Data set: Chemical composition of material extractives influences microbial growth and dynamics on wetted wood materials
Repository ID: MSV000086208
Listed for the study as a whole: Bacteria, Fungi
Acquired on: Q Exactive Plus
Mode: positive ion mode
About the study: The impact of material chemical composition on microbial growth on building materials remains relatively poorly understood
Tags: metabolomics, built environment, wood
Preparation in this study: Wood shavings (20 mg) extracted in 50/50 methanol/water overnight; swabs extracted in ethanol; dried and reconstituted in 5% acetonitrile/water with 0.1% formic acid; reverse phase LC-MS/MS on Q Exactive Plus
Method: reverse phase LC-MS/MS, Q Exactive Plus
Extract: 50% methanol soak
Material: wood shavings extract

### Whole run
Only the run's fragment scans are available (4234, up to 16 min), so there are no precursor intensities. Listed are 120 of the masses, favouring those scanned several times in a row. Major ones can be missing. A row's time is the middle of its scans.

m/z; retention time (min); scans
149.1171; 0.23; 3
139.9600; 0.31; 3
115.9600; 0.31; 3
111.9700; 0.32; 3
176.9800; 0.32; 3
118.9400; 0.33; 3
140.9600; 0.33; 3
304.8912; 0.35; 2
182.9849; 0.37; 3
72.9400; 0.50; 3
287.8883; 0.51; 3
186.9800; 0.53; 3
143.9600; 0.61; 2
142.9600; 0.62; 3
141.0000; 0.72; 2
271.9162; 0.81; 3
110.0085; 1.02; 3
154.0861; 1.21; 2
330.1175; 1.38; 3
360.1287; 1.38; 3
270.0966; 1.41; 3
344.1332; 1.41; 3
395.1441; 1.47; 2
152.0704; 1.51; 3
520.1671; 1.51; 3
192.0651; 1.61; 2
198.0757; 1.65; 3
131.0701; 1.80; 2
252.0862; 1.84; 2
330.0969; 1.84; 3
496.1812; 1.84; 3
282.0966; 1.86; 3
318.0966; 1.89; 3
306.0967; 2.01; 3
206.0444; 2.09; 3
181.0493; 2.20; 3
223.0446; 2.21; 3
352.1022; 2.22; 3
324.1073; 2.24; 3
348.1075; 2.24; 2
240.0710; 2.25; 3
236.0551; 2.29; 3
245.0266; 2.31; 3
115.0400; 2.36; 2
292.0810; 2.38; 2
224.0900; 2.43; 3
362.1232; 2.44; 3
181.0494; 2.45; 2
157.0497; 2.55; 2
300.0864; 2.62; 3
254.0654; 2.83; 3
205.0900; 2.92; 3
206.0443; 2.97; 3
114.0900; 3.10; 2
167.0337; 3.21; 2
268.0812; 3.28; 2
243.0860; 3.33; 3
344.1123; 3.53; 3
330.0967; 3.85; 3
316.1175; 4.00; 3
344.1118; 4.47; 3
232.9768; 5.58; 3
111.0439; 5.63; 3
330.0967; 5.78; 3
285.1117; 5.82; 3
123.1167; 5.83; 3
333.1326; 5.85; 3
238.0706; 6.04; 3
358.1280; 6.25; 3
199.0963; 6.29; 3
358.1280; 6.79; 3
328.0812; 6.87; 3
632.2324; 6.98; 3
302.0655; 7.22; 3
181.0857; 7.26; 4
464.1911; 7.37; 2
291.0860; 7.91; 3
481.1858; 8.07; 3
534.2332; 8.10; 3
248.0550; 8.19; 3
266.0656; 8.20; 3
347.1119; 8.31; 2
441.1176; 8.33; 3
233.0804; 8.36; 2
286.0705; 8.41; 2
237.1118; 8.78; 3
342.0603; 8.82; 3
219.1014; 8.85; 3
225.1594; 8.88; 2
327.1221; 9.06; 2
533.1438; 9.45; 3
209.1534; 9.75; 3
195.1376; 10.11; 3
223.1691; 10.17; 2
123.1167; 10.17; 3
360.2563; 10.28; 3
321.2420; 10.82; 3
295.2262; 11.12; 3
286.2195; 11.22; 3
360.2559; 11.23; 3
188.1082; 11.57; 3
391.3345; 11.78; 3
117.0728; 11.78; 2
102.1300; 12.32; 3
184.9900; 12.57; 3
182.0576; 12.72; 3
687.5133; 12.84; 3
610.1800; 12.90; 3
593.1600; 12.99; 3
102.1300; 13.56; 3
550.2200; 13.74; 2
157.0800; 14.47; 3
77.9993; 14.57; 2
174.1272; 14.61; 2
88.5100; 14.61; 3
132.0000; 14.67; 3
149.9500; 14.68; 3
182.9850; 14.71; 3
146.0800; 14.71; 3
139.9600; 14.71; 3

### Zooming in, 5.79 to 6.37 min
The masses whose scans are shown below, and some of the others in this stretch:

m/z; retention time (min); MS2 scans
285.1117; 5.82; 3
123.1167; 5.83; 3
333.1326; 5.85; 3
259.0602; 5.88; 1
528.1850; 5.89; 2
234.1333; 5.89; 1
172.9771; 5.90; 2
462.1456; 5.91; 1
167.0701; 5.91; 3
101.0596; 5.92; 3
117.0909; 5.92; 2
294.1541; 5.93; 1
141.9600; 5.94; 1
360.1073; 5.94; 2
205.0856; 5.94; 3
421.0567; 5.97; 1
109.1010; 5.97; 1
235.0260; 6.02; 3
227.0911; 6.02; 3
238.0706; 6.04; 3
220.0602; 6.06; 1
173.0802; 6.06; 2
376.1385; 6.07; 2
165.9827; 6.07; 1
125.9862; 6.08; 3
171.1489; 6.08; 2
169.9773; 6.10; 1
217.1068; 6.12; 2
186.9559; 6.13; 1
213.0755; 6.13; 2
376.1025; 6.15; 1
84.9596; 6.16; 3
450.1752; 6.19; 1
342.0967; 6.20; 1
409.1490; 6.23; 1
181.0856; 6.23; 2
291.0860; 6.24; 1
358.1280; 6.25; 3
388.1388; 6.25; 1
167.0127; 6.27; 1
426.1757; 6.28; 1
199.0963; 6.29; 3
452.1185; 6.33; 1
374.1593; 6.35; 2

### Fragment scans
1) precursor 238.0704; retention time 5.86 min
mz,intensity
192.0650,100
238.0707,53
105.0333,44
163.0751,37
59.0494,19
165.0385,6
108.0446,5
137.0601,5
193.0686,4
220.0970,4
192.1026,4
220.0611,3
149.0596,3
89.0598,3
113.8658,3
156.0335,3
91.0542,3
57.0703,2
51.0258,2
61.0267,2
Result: Ion C11H12NO5+, likely [M+H]+ of C11H11NO5; structure open. Estimated probability 0.71.
Peak assignments:
- m/z 238.0707 C11H12NO5+ (precursor)
- m/z 192.0650 C10H10NO3+
- m/z 163.0751 C10H11O2+
- m/z 137.0601 C8H9O2+
- m/z 108.0446 C6H6NO+
- m/z 105.0333 C7H5O+
- m/z 59.0494 C3H7O+

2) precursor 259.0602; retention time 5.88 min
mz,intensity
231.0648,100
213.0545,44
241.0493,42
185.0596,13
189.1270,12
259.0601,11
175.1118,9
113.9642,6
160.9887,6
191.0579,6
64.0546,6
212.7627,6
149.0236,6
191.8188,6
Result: The ion is C14H11O5+. Estimated probability 0.99.
Possible structures for C14H10O5 [M+H]+ (probability):
- 0.12 Cc1c2cc(O)c(=O)cc-2oc2cc(O)c(O)cc12
- 0.88 other
Peak assignments:
- m/z 259.0601 C14H11O5+ (precursor)
- m/z 241.0493 C14H9O4+
- m/z 231.0648 C13H11O4+
- m/z 213.0545 C13H9O3+
- m/z 185.0596 C12H9O2+
- m/z 149.0236 C8H5O3+

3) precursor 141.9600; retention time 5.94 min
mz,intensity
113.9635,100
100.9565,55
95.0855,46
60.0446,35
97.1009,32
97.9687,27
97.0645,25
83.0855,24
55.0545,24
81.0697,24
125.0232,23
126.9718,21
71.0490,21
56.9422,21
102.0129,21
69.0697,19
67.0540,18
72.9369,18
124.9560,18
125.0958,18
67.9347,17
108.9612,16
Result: Unknown.

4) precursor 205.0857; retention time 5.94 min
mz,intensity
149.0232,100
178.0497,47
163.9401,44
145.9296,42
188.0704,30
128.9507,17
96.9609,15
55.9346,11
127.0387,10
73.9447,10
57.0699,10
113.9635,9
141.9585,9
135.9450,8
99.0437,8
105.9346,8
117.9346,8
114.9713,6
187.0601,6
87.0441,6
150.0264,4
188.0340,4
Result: Tentative composition C12H13O3+. Some main peaks are unassigned, so the spectrum may be mixed.

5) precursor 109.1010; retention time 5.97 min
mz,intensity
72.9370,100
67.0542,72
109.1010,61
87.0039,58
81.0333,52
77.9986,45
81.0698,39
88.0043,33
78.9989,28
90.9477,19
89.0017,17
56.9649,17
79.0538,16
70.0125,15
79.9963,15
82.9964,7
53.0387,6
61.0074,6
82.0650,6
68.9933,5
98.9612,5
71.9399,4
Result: Tentative composition C8H13+. Some main peaks are unassigned, so the spectrum may be mixed.

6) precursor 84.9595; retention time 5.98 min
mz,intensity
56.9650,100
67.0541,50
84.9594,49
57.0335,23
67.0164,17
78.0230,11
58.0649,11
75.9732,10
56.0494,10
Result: Neutral losses: CO to 56.9650.

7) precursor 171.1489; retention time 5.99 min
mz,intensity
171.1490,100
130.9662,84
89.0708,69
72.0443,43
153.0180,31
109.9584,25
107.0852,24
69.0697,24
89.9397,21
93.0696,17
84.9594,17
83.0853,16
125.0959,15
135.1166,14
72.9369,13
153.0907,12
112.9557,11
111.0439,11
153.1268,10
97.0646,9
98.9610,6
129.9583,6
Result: The ion is C9H19N2O+.

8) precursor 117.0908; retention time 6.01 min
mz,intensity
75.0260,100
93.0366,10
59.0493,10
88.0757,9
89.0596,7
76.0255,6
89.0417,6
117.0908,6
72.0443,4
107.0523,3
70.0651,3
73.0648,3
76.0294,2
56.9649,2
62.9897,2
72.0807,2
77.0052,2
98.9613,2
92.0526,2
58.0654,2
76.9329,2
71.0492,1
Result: The ion is C6H13O2+. A better scan would help confirm this. Some main peaks are unassigned, so the spectrum may be mixed.

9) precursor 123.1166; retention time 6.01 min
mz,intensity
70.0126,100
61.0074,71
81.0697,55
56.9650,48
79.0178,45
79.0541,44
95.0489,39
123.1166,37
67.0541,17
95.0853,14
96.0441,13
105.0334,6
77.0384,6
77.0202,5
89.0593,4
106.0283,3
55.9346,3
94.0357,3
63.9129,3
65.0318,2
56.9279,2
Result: Tentative composition C9H15+. Possibly formed in the source.

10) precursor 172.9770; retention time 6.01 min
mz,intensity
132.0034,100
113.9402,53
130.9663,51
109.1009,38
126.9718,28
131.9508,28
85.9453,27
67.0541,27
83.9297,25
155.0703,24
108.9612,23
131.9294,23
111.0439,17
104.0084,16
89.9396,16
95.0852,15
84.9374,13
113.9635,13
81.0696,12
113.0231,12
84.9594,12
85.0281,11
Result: Probably not a sample metabolite as such: iron adduct ion, FeC4H7NO3+. Estimated probability 0.96.

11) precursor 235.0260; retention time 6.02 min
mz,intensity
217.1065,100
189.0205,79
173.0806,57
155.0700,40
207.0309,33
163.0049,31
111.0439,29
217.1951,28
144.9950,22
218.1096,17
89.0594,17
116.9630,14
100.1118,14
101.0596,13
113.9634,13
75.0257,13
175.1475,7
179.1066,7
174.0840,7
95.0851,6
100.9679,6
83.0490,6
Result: Neutral losses: CO to 207.0309, CH2O2 to 189.0205, SO3 to 155.0700. Low-mass fragments fit 95.0851 C7H11+, 89.0594 C4H9O2+.

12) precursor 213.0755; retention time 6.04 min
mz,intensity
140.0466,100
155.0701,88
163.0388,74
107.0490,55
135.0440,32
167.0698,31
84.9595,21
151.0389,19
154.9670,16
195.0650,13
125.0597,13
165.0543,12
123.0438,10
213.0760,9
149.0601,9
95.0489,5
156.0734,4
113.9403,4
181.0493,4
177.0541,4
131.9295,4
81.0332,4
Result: Ion C10H13O5+, likely [M+H]+ of C10H12O5; structure open. Estimated probability 0.99.
Possible structures for C10H12O5 [M+H]+ (probability):
- 0.34 Danielone, COc1cc(C(=O)CO)cc(OC)c1O
- 0.66 other
Peak assignments:
- m/z 213.0760 C10H13O5+ (precursor)
- m/z 195.0650 C10H11O4+
- m/z 167.0698 C9H11O3+
- m/z 165.0543 C9H9O3+
- m/z 163.0388 C9H7O3+
- m/z 155.0701 C8H11O3+
- m/z 151.0389 C8H7O3+
- m/z 149.0601 C9H9O2+
- m/z 140.0466 C7H8O3+•
- m/z 135.0440 C8H7O2+
- m/z 125.0597 C7H9O2+
- m/z 123.0438 C7H7O2+
- m/z 107.0490 C7H7O+
- m/z 95.0489 C6H7O+

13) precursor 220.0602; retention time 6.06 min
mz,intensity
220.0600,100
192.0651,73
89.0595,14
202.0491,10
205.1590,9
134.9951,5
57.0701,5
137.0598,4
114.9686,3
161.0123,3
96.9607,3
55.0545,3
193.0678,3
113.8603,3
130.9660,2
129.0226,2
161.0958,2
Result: Ion C11H10NO4+, likely [M+H]+ of C11H9NO4; structure open. Estimated probability 0.98. Likely class: Quinolines and derivatives.
Possible structures for C11H9NO4 [M+H]+ (probability):
- 0.44 4-hydroxy-8-methoxyquinoline-2-carboxylic acid, COc1cccc2c(O)cc(C(=O)O)nc12
- 0.06 COc1cc(C(=O)O)nc2c(O)cccc12
- 0.06 6-Methoxykynurenic acid, COc1ccc2[nH]c(C(=O)O)cc(=O)c2c1
- 0.03 7-Methoxy-4-oxo-1,4-dihydroquinoline-2-carboxylic acid, COc1ccc2c(=O)cc(C(=O)O)[nH]c2c1
- 0.41 other
Peak assignments:
- m/z 220.0600 C11H10NO4+ (precursor)
- m/z 202.0491 C11H8NO3+
- m/z 192.0651 C10H10NO3+
- m/z 137.0598 C8H9O2+

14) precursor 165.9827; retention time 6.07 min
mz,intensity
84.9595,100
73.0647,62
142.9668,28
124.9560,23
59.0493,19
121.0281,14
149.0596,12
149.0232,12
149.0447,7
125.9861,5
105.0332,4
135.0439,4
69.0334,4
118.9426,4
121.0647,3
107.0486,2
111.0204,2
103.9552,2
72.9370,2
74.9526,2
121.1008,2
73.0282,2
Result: Reads as inorganic or metal-containing ion. A better scan would help confirm this. Estimated probability 0.78.

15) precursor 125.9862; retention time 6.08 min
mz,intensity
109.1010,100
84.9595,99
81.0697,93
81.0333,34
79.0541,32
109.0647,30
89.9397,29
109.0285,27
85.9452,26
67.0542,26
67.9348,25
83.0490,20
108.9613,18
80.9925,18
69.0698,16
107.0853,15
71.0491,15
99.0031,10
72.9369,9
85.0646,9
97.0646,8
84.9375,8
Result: Not annotated.

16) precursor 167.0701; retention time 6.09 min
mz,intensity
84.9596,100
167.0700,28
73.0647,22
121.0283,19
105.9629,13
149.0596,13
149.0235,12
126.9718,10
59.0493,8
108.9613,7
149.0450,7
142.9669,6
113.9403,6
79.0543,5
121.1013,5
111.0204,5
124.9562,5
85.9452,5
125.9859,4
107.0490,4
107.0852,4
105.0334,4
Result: The ion is C9H11O3+. Possibly formed in the source. Some main peaks are unassigned, so the spectrum may be mixed.

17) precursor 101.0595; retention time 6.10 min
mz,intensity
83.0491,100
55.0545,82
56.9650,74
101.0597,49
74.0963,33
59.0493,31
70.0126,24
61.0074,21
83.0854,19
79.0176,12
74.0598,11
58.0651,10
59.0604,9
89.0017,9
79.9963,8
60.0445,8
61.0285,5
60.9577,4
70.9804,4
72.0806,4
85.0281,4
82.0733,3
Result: The ion is C5H9O2+. Possibly formed in the source. Estimated probability 1.00.
Peak assignments:
- m/z 101.0597 C5H9O2+ (precursor)
- m/z 83.0491 C5H7O+
- m/z 61.0285 C2H5O2+
- m/z 59.0493 C3H7O+
- m/z 55.0545 C4H7+

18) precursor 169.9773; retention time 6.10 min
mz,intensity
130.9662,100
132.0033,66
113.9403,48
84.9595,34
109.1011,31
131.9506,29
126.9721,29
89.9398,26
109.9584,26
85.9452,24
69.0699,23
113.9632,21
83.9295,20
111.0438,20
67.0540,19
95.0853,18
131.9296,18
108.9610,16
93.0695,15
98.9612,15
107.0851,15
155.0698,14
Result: Probably not a sample metabolite as such: iron adduct ion, FeC4H6N2O2+. Estimated probability 0.97.

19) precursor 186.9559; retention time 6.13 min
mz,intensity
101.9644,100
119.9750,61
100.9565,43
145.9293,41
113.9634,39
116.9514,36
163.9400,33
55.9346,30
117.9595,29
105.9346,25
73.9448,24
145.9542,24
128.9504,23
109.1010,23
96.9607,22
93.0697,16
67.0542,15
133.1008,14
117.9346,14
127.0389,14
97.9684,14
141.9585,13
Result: Reads as inorganic or metal-containing ion. Estimated probability 0.80.

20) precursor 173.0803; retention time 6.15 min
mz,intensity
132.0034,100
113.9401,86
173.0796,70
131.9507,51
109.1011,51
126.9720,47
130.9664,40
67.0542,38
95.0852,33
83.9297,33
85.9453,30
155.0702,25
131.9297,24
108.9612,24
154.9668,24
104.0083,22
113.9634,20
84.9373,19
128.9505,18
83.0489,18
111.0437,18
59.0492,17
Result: Tentative composition C8H13O4+. This spectrum alone may not be enough to confirm it. Some main peaks are unassigned, so the spectrum may be mixed.

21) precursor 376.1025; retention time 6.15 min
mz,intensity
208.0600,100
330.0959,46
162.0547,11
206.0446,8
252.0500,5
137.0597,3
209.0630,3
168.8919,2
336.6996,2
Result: The ion is C18H18NO8+. Estimated probability 1.00.
Peak assignments:
- m/z 330.0959 C17H16NO6+
- m/z 252.0500 C11H10NO6+
- m/z 208.0600 C10H10NO4+
- m/z 206.0446 C10H8NO4+
- m/z 162.0547 C9H8NO2+

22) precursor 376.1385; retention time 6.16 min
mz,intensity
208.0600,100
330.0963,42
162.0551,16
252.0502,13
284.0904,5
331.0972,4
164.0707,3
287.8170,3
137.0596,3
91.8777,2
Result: Ion C19H22NO7+, likely [M+H]+ of C19H21NO7; structure open. Estimated probability 0.96.
Possible structures for C19H21NO7 [M+H]+ (probability):
- 0.10 COc1cc(C2NC(C(=O)O)Cc3cc(O)c(O)cc32)cc(OC)c1OC (in silico)
- 0.90 other
Peak assignments:
- m/z 330.0963 C17H16NO6+
- m/z 284.0904 C16H14NO4+
- m/z 252.0502 C11H10NO6+
- m/z 208.0600 C10H10NO4+
- m/z 162.0551 C9H8NO2+

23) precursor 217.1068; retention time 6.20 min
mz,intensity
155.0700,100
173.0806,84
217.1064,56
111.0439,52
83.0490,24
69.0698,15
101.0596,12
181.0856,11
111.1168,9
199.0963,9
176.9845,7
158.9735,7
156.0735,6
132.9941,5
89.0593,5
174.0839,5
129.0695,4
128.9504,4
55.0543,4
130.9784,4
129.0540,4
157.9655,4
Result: Tentatively Lactone G (AA-DEG), O=C1CCCCC(=O)OCCOCCO1 (C10H16O5, [M+H]+). Estimated probability 0.60.
Possible structures for C10H16O5 [M+H]+ (probability):
- 0.60 Lactone G (AA-DEG), O=C1CCCCC(=O)OCCOCCO1
- 0.40 other
Peak assignments:
- m/z 217.1064 C10H17O5+ (precursor)
- m/z 199.0963 C10H15O4+
- m/z 181.0856 C10H13O3+
- m/z 173.0806 C8H13O4+
- m/z 155.0700 C8H11O3+
- m/z 111.1168 C8H15+
- m/z 111.0439 C6H7O2+
- m/z 101.0596 C5H9O2+
- m/z 89.0593 C4H9O2+
- m/z 83.0490 C5H7O+
- m/z 69.0698 C5H9+
- m/z 55.0543 C4H7+

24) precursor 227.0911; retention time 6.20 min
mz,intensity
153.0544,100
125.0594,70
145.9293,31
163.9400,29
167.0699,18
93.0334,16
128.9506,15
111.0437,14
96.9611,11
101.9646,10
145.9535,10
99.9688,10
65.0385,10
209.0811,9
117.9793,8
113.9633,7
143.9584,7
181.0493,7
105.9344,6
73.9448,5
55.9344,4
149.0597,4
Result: Ion C11H15O5+, likely [M+H]+ of C11H14O5; structure open. Estimated probability 0.93.
Peak assignments:
- m/z 209.0811 C11H13O4+
- m/z 181.0493 C9H9O4+
- m/z 167.0699 C9H11O3+
- m/z 153.0544 C8H9O3+
- m/z 125.0594 C7H9O2+
- m/z 111.0437 C6H7O2+
- m/z 93.0334 C6H5O+
- m/z 65.0385 C5H5+

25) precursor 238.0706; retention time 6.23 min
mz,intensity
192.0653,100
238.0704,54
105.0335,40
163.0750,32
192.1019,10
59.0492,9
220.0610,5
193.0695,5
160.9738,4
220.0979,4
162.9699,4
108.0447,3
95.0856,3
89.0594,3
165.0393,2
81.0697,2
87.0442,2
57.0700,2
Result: Ion C11H12NO5+, likely [M+H]+ of C11H11NO5; structure open. Estimated probability 0.92.
Peak assignments:
- m/z 238.0704 C11H12NO5+ (precursor)
- m/z 220.0610 C11H10NO4+
- m/z 192.0653 C10H10NO3+
- m/z 163.0750 C10H11O2+
- m/z 105.0335 C7H5O+
- m/z 59.0492 C3H7O+

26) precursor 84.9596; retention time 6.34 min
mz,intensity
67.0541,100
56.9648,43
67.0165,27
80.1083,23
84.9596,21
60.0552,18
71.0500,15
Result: Neutral losses: CO to 56.9648.

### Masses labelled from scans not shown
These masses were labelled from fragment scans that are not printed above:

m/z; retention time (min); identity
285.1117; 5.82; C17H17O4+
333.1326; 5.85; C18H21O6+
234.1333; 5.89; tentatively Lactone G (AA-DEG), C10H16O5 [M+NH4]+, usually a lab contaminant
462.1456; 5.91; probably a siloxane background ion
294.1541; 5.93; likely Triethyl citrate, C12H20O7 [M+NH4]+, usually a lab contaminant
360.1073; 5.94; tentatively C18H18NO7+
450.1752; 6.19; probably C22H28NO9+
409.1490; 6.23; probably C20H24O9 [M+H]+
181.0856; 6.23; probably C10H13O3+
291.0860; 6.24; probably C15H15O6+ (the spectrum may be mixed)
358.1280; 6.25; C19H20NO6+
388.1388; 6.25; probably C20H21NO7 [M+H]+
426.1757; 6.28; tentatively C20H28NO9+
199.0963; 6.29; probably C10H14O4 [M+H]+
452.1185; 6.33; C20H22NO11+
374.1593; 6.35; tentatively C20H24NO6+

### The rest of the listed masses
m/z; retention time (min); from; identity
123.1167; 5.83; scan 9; tentatively C9H15+
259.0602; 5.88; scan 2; C14H11O5+
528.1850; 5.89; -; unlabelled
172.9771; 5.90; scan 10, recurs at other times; probably an iron adduct ion (perhaps background, or a peak's tail)
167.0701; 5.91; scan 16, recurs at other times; probably C9H11O3+ (the spectrum may be mixed) (perhaps background, or a peak's tail)
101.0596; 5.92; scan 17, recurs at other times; C5H9O2+ (perhaps background, or a peak's tail)
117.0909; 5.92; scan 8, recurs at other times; probably C6H13O2+ (the spectrum may be mixed) (perhaps background, or a peak's tail)
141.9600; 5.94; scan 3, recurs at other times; unlabelled (perhaps background, or a peak's tail)
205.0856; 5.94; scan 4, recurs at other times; tentatively C12H13O3+ (the spectrum may be mixed) (perhaps background, or a peak's tail)
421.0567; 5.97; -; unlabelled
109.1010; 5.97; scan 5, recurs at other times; tentatively C8H13+ (the spectrum may be mixed) (perhaps background, or a peak's tail)
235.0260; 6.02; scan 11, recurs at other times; unlabelled (perhaps background, or a peak's tail)
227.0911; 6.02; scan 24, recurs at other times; probably C11H14O5 [M+H]+ (perhaps background, or a peak's tail)
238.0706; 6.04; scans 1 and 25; probably C11H11NO5 [M+H]+
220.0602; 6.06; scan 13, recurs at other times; probably C11H9NO4 [M+H]+ (perhaps background, or a peak's tail)
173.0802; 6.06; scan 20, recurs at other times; tentatively C8H13O4+ (the spectrum may be mixed) (perhaps background, or a peak's tail)
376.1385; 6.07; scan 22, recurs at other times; probably C19H21NO7 [M+H]+ (perhaps background, or a peak's tail)
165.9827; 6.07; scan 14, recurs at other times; probably an inorganic or metal-containing ion (perhaps background, or a peak's tail)
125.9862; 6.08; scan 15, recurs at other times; unlabelled (perhaps background, or a peak's tail)
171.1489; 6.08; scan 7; probably C9H19N2O+
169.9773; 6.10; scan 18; probably an iron adduct ion
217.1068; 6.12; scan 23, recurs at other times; tentatively Lactone G (AA-DEG), C10H16O5 [M+H]+, usually a lab contaminant (perhaps background, or a peak's tail)
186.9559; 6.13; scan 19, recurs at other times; probably an inorganic or metal-containing ion (perhaps background, or a peak's tail)
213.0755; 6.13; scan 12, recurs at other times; probably C10H12O5 [M+H]+ (perhaps background, or a peak's tail)
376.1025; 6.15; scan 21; C18H18NO8+
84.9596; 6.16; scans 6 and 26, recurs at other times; unlabelled (perhaps background, or a peak's tail)
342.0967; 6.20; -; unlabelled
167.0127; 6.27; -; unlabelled